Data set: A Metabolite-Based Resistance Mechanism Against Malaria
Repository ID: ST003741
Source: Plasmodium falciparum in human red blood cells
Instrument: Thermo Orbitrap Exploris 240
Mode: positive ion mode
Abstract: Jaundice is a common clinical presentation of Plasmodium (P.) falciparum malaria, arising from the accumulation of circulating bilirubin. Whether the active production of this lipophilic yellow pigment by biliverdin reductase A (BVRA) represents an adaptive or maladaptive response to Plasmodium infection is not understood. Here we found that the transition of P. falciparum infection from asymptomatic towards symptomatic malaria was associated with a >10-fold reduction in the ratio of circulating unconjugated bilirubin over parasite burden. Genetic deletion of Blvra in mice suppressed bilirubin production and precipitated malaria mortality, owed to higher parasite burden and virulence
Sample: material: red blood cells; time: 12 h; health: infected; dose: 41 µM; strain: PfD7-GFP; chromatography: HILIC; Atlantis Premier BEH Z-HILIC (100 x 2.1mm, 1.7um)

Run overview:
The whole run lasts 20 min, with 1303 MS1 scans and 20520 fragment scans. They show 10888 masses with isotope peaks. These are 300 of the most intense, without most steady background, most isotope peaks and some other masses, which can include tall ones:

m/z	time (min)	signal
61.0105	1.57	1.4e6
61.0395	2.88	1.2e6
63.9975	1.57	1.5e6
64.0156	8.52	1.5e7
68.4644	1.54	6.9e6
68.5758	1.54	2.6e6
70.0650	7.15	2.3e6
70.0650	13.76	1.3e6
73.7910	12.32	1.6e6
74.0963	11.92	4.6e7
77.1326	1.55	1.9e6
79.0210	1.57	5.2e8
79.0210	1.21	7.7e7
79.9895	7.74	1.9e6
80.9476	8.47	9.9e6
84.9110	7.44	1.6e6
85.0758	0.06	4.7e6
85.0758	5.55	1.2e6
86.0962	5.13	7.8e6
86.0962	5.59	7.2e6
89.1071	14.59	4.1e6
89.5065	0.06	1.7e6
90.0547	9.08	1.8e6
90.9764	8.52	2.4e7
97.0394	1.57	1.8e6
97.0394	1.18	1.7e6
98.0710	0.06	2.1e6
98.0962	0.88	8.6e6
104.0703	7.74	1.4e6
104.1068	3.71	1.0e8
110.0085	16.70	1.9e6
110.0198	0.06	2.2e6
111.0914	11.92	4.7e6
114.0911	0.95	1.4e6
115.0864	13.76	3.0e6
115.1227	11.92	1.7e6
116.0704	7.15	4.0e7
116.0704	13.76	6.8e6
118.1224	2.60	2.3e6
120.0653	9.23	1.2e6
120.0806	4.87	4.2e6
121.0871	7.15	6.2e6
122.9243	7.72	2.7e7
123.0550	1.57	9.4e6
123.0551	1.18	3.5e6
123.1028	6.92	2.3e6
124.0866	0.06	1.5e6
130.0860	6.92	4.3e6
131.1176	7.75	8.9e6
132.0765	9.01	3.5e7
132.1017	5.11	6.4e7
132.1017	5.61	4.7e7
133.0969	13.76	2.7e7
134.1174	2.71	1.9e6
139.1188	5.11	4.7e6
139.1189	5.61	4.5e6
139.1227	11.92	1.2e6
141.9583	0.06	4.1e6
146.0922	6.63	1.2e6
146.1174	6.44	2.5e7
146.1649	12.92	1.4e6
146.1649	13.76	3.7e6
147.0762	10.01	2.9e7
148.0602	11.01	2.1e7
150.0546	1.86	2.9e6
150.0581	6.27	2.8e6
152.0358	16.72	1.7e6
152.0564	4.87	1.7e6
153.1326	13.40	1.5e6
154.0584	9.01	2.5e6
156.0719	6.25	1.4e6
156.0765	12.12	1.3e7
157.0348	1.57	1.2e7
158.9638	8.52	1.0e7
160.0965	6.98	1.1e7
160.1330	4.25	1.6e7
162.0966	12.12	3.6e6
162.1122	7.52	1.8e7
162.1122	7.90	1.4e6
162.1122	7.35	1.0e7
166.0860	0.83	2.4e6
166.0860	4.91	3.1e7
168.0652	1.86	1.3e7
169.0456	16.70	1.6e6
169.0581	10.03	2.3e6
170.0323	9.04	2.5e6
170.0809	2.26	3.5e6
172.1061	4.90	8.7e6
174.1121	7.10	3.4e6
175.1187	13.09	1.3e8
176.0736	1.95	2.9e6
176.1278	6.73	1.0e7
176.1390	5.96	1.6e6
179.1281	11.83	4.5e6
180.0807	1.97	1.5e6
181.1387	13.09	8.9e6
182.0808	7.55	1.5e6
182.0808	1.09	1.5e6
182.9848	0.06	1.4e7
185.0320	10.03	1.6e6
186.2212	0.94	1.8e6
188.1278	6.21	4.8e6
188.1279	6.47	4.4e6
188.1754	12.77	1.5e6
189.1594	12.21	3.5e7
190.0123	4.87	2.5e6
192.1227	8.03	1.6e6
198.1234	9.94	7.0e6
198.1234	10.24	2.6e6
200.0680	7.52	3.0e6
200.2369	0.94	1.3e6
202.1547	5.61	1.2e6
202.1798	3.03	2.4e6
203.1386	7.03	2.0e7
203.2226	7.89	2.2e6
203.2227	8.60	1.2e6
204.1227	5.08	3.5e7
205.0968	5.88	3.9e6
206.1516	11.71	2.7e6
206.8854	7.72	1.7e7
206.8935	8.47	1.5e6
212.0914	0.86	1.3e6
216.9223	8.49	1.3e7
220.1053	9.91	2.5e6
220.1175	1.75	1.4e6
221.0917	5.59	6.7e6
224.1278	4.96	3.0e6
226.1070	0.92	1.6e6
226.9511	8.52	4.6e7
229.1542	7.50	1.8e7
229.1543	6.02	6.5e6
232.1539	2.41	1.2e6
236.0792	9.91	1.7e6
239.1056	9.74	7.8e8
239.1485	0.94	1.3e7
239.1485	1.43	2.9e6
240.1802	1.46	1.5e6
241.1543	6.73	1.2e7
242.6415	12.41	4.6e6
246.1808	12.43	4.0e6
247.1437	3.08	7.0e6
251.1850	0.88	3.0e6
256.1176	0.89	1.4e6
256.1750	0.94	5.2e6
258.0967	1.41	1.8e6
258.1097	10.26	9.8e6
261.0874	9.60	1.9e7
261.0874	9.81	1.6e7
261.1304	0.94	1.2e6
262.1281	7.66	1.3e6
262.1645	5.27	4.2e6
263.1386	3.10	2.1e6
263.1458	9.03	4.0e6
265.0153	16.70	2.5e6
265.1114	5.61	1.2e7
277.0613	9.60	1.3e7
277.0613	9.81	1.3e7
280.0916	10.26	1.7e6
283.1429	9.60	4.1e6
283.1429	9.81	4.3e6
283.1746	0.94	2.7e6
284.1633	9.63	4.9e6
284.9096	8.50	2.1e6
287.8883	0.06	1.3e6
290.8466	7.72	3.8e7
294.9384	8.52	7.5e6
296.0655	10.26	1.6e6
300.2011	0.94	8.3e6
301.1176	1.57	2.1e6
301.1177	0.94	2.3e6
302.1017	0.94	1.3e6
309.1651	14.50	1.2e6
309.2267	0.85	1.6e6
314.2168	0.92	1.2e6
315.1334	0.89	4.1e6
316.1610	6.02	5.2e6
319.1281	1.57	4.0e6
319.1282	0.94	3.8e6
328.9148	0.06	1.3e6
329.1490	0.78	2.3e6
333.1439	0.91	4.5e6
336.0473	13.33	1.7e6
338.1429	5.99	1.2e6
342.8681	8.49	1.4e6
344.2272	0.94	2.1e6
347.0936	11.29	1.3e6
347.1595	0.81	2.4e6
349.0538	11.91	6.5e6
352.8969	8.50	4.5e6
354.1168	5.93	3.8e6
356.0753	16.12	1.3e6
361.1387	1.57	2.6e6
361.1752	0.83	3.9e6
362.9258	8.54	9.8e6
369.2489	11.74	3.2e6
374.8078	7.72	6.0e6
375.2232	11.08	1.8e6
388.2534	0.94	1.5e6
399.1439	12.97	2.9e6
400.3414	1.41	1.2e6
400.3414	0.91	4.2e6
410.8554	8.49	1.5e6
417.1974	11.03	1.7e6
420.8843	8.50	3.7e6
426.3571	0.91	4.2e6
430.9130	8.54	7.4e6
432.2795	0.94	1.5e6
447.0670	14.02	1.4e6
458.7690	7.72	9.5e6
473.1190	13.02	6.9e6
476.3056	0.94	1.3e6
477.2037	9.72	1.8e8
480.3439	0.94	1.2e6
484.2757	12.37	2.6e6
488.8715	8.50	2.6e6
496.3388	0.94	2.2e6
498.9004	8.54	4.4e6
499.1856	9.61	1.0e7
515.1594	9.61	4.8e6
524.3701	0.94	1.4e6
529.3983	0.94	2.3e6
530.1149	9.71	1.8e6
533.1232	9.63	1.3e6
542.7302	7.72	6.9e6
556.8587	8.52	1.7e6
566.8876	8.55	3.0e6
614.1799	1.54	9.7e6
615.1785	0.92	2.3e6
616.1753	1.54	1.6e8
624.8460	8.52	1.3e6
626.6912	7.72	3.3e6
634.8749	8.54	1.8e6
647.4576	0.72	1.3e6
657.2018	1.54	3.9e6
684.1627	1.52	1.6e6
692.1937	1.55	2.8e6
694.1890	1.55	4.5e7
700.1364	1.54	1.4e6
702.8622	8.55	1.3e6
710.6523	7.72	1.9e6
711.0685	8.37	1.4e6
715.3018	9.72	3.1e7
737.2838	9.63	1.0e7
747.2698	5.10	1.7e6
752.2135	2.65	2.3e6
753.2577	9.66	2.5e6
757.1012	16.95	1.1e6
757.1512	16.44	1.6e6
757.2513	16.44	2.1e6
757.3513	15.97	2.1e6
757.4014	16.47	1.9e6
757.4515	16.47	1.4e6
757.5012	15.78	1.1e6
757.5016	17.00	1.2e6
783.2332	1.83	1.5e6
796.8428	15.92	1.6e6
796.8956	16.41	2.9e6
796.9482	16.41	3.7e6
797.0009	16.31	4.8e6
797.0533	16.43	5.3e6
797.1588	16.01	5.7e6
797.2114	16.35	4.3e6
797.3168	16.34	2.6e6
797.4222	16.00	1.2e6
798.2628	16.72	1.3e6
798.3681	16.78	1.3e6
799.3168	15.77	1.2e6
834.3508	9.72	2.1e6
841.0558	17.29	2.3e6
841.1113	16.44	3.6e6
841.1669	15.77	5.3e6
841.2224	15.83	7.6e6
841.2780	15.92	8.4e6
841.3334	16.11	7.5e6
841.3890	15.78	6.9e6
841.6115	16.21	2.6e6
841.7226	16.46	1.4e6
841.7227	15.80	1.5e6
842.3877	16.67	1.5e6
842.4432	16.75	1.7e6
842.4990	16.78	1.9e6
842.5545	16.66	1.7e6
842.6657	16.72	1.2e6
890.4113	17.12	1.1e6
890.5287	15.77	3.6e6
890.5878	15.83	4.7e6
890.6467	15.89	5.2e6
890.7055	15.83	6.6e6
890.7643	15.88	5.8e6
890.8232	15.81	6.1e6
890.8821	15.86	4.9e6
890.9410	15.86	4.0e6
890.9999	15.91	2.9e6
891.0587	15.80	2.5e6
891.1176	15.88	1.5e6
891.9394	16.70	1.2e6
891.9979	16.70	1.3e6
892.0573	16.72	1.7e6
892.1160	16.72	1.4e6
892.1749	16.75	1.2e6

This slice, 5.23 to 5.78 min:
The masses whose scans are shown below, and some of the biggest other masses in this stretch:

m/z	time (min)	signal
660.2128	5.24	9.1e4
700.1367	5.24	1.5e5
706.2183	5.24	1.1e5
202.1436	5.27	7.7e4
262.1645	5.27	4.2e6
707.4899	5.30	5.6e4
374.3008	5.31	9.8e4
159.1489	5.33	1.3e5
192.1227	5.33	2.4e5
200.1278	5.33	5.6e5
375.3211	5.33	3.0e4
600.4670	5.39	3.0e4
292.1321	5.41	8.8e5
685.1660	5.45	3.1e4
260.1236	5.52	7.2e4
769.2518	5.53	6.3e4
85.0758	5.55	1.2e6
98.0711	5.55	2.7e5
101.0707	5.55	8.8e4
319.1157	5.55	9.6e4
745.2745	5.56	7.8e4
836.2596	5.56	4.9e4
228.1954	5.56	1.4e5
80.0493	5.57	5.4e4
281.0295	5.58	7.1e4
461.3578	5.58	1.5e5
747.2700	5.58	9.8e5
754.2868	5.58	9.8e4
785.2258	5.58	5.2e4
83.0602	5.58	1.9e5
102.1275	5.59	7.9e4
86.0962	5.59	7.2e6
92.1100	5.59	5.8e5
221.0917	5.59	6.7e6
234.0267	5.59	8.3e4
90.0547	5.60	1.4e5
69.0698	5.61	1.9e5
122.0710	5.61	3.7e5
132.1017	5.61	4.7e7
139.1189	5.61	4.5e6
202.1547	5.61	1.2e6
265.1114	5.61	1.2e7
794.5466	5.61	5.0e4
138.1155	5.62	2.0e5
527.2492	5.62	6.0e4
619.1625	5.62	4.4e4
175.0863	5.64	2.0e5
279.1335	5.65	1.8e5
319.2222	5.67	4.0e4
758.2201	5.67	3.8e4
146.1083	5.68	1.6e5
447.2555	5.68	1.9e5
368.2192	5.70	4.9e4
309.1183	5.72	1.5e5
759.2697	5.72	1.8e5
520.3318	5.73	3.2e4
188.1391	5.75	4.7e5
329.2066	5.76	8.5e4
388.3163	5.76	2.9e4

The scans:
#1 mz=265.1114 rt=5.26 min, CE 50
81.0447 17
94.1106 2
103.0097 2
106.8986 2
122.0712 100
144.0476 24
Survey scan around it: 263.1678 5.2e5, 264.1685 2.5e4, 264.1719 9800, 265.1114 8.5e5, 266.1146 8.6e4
The ion is C12H17N4OS+.
Fragment ions:
144.0476 C6H10NOS+ (loss of C6H7N3)
122.0712 C6H8N3+ (loss of C6H9NOS)
81.0447 C4H5N2+ (loss of C8H12N2OS)

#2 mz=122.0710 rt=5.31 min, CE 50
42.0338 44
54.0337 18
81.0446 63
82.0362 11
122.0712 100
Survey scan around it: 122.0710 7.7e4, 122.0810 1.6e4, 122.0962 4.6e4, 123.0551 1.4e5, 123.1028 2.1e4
Appears at about the same time as scan 1, which has this ion among its fragments, so it may be a piece broken off in the ion source. Going by this scan only: The ion is C6H8N3+.
Fragment ions:
122.0712 precursor
81.0446 C4H5N2+ (loss of C2H3N)
54.0337 C3H4N+ (loss of C3H4N2)
42.0338 C2H4N+ (loss of C4H4N2)

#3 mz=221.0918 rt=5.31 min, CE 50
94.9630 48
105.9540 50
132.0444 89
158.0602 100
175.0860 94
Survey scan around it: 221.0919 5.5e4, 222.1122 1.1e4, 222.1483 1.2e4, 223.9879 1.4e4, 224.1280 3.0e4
Ion C11H13N2O3+, likely [M+H]+ of C11H12N2O3; structure open.
Fragment ions:
175.0860 C10H11N2O+ (loss of CH2O2)
158.0602 C10H8NO+ (loss of CH5NO2)
132.0444 C8H6NO+ (loss of C3H7NO2)
Chance of each structure for C11H12N2O3 [M+H]+:
Oxindolylalanine, NC(CC1C(=O)Nc2ccccc21)C(=O)O (44%)
2-hydroxy-tryptophan, NC(Cc1c(O)[nH]c2ccccc12)C(=O)O (25%)
O=C1NCC(O)C2c3cc(O)ccc3NC12 (in silico) (3%)
other (28%)

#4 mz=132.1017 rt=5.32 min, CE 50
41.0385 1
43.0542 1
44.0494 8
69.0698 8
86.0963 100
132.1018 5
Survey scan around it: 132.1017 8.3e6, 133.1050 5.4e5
Tentative: Leucine (C6H13NO2, [M+H]+), C(=O)(O)C(N)CC(C)C, or a close isomer. The spectrum does not separate it from Norleucine (CCCCC(N)C(=O)O).
Fragment ions:
132.1018 precursor
86.0963 C5H12N+ (loss of CH2O2)
69.0698 C5H9+ (loss of CH5NO2)
44.0494 C2H6N+ (loss of C4H8O2)
43.0542 C3H7+ (loss of C3H7NO2)
41.0385 C3H5+ (loss of C3H9NO2)

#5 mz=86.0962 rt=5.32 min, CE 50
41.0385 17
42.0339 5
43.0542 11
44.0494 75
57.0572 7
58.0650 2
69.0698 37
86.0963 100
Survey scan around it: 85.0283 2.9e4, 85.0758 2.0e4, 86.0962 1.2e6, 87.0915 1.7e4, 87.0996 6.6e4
Appears at about the same time as scan 4, which has this ion among its fragments, so it may be a piece formed before the scan. Going by this scan only: The ion is C5H12N+. May be an in-source fragment.
Fragment ions:
86.0963 precursor
69.0698 C5H9+ (loss of NH3)
44.0494 C2H6N+ (loss of C3H6)
43.0542 C3H7+ (loss of C2H5N)
42.0339 C2H4N+ (loss of C3H8)
41.0385 C3H5+ (loss of C2H7N)

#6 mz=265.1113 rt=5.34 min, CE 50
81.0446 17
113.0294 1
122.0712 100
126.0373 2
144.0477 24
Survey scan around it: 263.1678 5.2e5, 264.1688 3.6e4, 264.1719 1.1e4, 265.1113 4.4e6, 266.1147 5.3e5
Putatively Thiamine (C12H17N4OS, [M]+): Cc1ncc(C[n+]2csc(CCO)c2C)c(=N)[nH]1 Stereochemistry is not determined.
Fragment ions:
144.0477 C6H10NOS+ (loss of C6H7N3)
126.0373 C6H8NS+ (loss of C6H9N3O)
122.0712 C6H8N3+ (loss of C6H9NOS)
81.0446 C4H5N2+ (loss of C8H12N2OS)

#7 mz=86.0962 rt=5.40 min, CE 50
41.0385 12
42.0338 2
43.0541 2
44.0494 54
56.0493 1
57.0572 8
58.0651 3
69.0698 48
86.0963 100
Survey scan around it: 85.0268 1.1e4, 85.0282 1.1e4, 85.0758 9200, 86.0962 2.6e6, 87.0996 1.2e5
Comes out with scan 4, whose fragments include this mass, so it may be a piece formed before the scan. From this scan alone: The ion is C5H12N+. May be an in-source fragment.
Fragment ions:
86.0963 precursor
69.0698 C5H9+ (loss of NH3)
58.0651 C3H8N+ (loss of C2H4)
44.0494 C2H6N+ (loss of C3H6)
41.0385 C3H5+ (loss of C2H7N)

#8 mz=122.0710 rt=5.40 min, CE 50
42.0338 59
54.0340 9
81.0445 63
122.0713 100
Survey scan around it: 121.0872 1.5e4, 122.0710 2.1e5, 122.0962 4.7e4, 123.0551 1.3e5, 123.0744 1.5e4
Comes out with scan 6, which has this ion among its fragments, so it may be a piece formed before the scan. Without that clue: The ion is C6H8N3+.
Fragment ions:
122.0713 precursor
81.0445 C4H5N2+ (loss of C2H3N)
54.0340 C3H4N+ (loss of C3H4N2)
42.0338 C2H4N+ (loss of C4H4N2)

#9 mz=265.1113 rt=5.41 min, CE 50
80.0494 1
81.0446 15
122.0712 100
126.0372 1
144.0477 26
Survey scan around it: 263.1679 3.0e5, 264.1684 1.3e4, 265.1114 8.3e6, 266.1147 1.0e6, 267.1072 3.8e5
The ion is C12H17N4OS+.
Fragment ions:
144.0477 C6H10NOS+ (loss of C6H7N3)
122.0712 C6H8N3+ (loss of C6H9NOS)
81.0446 C4H5N2+ (loss of C8H12N2OS)

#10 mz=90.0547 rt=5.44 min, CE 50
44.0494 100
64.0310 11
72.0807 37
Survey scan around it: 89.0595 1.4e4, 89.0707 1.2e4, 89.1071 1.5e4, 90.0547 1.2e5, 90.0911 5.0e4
Ion C3H8NO2+, likely [M+H]+ of C3H7NO2; structure open. Likely class: Carboxylic acids and derivatives.
Fragment ions:
44.0494 C2H6N+ (loss of CH2O2)
Chance of each structure for C3H7NO2 [M+H]+:
Alanine, CC(N)C(=O)O (28%)
Sarcosine, CNCC(=O)O (15%)
other (57%)

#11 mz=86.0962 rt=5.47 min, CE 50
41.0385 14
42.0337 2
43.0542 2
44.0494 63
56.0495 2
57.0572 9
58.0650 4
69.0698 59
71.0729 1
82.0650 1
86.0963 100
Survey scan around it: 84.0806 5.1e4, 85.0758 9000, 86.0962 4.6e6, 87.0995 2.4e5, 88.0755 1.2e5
Appears at about the same time as scan 4, which has this ion among its fragments, so it may be a piece formed before the scan. Without that clue: The ion is C5H12N+. May be an in-source fragment.
Fragment ions:
86.0963 precursor
69.0698 C5H9+ (loss of NH3)
58.0650 C3H8N+ (loss of C2H4)
44.0494 C2H6N+ (loss of C3H6)
41.0385 C3H5+ (loss of C2H7N)

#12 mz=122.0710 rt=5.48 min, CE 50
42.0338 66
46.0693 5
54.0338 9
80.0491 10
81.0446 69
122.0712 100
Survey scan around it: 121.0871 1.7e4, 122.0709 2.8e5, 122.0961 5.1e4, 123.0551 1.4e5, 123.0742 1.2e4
Appears at about the same time as scan 6, whose fragments include this mass, so it may be a piece broken off in the ion source. Without that clue: The ion is C6H8N3+.
Fragment ions:
122.0712 precursor
81.0446 C4H5N2+ (loss of C2H3N)
80.0491 C5H6N+ (loss of CH2N2)
54.0338 C3H4N+ (loss of C3H4N2)
42.0338 C2H4N+ (loss of C4H4N2)

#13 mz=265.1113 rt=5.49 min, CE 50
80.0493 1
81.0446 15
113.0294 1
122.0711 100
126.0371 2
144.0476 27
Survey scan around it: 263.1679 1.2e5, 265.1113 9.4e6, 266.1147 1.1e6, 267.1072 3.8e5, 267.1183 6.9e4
Level 2: Thiamine | C12H17N4OS | [M]+ | Cc1ncc(C[n+]2csc(CCO)c2C)c(=N)[nH]1.
Fragment ions:
144.0476 C6H10NOS+ (loss of C6H7N3)
126.0371 C6H8NS+ (loss of C6H9N3O)
122.0711 C6H8N3+ (loss of C6H9NOS)
81.0446 C4H5N2+ (loss of C8H12N2OS)
80.0493 C5H6N+ (loss of C7H11N3OS)

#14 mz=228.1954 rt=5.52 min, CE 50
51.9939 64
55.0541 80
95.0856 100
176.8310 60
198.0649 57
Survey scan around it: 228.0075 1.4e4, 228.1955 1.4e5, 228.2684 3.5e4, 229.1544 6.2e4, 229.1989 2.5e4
The ion is C13H26NO2+.
Fragment ions:
95.0856 C7H11+ (loss of C6H15NO2)
55.0541 C4H7+ (loss of C9H19NO2)
51.9939 C3O+•

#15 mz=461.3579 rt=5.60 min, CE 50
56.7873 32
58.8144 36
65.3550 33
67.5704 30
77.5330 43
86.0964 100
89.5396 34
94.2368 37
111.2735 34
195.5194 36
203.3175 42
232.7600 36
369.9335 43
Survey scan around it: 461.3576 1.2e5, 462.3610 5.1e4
Ion formula probably C24H49N2O6+. Some main peaks are unassigned, so the spectrum may be mixed.

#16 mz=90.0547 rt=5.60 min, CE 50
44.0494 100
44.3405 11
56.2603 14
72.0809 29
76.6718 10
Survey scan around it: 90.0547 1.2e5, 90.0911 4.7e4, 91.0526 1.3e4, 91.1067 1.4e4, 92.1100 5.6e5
Tentatively Alanine, CC(N)C(=O)O (C3H7NO2, [M+H]+). Likely class: Carboxylic acids and derivatives.
Fragment ions:
44.0494 C2H6N+ (loss of CH2O2)
Chance of each structure for C3H7NO2 [M+H]+:
Alanine, CC(N)C(=O)O (51%)
Sarcosine, CNCC(=O)O (13%)
other (36%)

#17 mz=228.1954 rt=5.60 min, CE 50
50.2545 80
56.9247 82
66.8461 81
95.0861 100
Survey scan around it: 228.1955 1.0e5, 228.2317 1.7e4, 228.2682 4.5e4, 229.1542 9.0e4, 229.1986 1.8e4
The ion is C13H26NO2+. A better scan would help confirm this. Some main peaks are unassigned, so the spectrum may be mixed.

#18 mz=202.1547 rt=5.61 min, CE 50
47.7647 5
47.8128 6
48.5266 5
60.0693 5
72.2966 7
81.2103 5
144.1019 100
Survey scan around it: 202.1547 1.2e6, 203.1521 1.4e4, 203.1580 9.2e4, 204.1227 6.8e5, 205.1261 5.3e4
Ion formula probably C9H20N3O2+.
Fragment ions:
144.1019 C7H14NO2+ (loss of C2H6N2)

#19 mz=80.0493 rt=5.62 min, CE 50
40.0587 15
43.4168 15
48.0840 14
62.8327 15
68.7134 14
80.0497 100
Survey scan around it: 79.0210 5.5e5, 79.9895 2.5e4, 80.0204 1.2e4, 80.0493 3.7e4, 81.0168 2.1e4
The ion is C5H6N+. May be an in-source fragment. The spectrum may be mixed.

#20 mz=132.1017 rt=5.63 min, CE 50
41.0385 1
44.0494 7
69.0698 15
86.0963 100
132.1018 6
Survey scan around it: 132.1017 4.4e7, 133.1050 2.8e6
Likely Leucine, CC(C)CC(N)C(=O)O or a close isomer (C6H13NO2, [M+H]+).
Fragment ions:
132.1018 precursor
86.0963 C5H12N+ (loss of CH2O2)
69.0698 C5H9+ (loss of CH5NO2)
44.0494 C2H6N+ (loss of C4H8O2)

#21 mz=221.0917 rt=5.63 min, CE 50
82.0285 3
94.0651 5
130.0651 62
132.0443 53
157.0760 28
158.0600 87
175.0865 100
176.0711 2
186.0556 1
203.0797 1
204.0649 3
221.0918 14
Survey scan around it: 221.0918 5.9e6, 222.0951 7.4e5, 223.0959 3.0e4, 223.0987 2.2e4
Tentatively Oxindolylalanine, NC(CC1C(=O)Nc2ccccc21)C(=O)O (C11H12N2O3, [M+H]+).
Fragment ions:
221.0918 precursor
175.0865 C10H11N2O+ (loss of CH2O2)
158.0600 C10H8NO+ (loss of CH5NO2)
157.0760 C10H9N2+ (loss of CH2O2 + H2O)
132.0443 C8H6NO+ (loss of C3H7NO2)
130.0651 C9H8N+ (loss of C2H5NO3)
94.0651 C6H8N+ (loss of C5H5NO3)
Chance of each structure for C11H12N2O3 [M+H]+:
Oxindolylalanine, NC(CC1C(=O)Nc2ccccc21)C(=O)O (64%)
O=C(O)C1CC2c3ccccc3NOC2N1 (4%)
2-(3-amino-2-oxo-3,4-dihydro-1H-quinolin-4-yl)acetic acid, NC1C(=O)Nc2ccccc2C1CC(=O)O (4%)
O=C(O)C1CC2(O)c3ccccc3NC2N1 (3%)
other (25%)

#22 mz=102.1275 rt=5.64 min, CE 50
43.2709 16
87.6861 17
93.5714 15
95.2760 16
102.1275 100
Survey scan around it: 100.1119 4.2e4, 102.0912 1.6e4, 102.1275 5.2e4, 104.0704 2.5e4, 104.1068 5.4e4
Ion formula probably C6H16N+. A better scan would help confirm this.

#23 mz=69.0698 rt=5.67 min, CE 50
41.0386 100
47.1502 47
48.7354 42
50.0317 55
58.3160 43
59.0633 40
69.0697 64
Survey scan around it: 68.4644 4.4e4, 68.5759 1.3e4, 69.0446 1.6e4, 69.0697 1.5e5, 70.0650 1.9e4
Elutes with scan 20, whose fragments include this mass, so it may be a piece broken off in the ion source. From this scan alone: The ion is C5H9+. May be an in-source fragment.

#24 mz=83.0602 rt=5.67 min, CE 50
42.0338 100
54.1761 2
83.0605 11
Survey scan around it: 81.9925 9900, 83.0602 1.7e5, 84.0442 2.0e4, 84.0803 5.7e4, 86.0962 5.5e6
The ion is C4H7N2+. A better scan would help confirm this.
Fragment ions:
83.0605 precursor
42.0338 C2H4N+ (loss of C2H3N)

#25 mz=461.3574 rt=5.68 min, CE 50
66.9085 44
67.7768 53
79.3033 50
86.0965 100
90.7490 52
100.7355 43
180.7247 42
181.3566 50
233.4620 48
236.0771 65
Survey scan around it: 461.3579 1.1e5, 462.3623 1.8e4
The ion is C24H49N2O6+. A better scan would help confirm this. Some main peaks are unassigned, so the spectrum may be mixed.

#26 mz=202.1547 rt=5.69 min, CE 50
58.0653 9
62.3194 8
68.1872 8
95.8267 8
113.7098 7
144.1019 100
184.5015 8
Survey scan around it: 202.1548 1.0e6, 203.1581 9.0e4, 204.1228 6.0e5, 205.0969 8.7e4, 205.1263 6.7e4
The ion is C9H20N3O2+.
Fragment ions:
144.1019 C7H14NO2+ (loss of C2H6N2)
58.0653 C3H8N+ (loss of C6H12N2O2)

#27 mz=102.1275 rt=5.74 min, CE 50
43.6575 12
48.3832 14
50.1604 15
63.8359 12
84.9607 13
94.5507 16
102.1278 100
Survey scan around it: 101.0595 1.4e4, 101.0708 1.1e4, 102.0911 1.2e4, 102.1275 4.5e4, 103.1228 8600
The ion is C6H16N+. A better scan would help confirm this.

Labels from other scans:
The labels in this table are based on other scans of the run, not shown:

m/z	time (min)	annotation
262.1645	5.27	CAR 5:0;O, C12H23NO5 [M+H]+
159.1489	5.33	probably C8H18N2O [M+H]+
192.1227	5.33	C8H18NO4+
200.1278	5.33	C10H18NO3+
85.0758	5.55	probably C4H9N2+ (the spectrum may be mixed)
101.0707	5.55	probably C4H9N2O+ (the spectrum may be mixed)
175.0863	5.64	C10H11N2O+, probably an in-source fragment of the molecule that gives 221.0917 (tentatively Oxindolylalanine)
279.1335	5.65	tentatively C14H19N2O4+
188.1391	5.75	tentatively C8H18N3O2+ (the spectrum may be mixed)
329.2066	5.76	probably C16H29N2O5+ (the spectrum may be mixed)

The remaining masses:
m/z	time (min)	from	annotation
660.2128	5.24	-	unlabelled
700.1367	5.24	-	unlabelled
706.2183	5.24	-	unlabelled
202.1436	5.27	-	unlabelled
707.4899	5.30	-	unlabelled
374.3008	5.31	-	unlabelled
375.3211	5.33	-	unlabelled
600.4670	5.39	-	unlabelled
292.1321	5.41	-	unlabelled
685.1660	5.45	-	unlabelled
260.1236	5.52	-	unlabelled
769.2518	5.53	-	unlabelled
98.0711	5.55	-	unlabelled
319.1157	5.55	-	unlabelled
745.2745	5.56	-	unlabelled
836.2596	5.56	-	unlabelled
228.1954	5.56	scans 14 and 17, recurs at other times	C13H26NO2+ (perhaps background, or a peak's tail)
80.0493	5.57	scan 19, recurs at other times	probably C5H6N+ (the spectrum may be mixed) (perhaps background, or a peak's tail)
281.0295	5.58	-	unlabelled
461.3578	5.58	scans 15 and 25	tentatively C24H49N2O6+ (the spectrum may be mixed)
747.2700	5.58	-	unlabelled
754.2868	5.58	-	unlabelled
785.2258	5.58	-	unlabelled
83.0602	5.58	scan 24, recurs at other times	probably C4H7N2+ (perhaps background, or a peak's tail)
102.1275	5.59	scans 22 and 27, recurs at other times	tentatively C6H16N+ (perhaps background, or a peak's tail)
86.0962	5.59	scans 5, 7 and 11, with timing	C5H12N+, probably an in-source fragment of the molecule that gives 132.1017 (likely Leucine or an isomer)
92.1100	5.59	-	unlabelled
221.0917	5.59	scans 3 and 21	tentatively Oxindolylalanine, C11H12N2O3 [M+H]+
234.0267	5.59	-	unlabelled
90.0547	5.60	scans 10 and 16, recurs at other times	tentatively Alanine, C3H7NO2 [M+H]+ (perhaps background, or a peak's tail)
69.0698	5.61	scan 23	probably C5H9+
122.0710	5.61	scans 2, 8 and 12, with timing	C6H8N3+, probably an in-source fragment of the molecule that gives 265.1114 (putatively Thiamine)
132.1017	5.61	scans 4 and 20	likely Leucine or an isomer, C6H13NO2 [M+H]+
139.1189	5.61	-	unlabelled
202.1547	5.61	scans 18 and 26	tentatively C9H20N3O2+
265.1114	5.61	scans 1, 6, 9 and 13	putatively Thiamine, C12H17N4OS [M]+
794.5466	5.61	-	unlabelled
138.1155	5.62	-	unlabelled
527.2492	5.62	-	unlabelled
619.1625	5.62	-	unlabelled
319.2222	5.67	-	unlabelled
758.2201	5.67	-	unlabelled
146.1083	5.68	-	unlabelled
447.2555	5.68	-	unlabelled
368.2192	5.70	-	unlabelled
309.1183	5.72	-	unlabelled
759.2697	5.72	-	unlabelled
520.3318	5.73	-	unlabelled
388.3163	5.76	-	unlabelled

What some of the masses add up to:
- At 5.59 min, 2 masses probably come from one molecule, tentatively Oxindolylalanine (C11H12N2O3): 221.0917 [M+H]+ and 175.0863 fragment.
- At 5.61 min, 2 masses probably come from one molecule, likely Leucine or an isomer (C6H13NO2): 132.1017 [M+H]+ and 86.0962 fragment.
- At 5.61 min, 2 masses probably come from one molecule, putatively Thiamine (C12H17N4OS): 265.1114 [M]+ and 122.0710 fragment.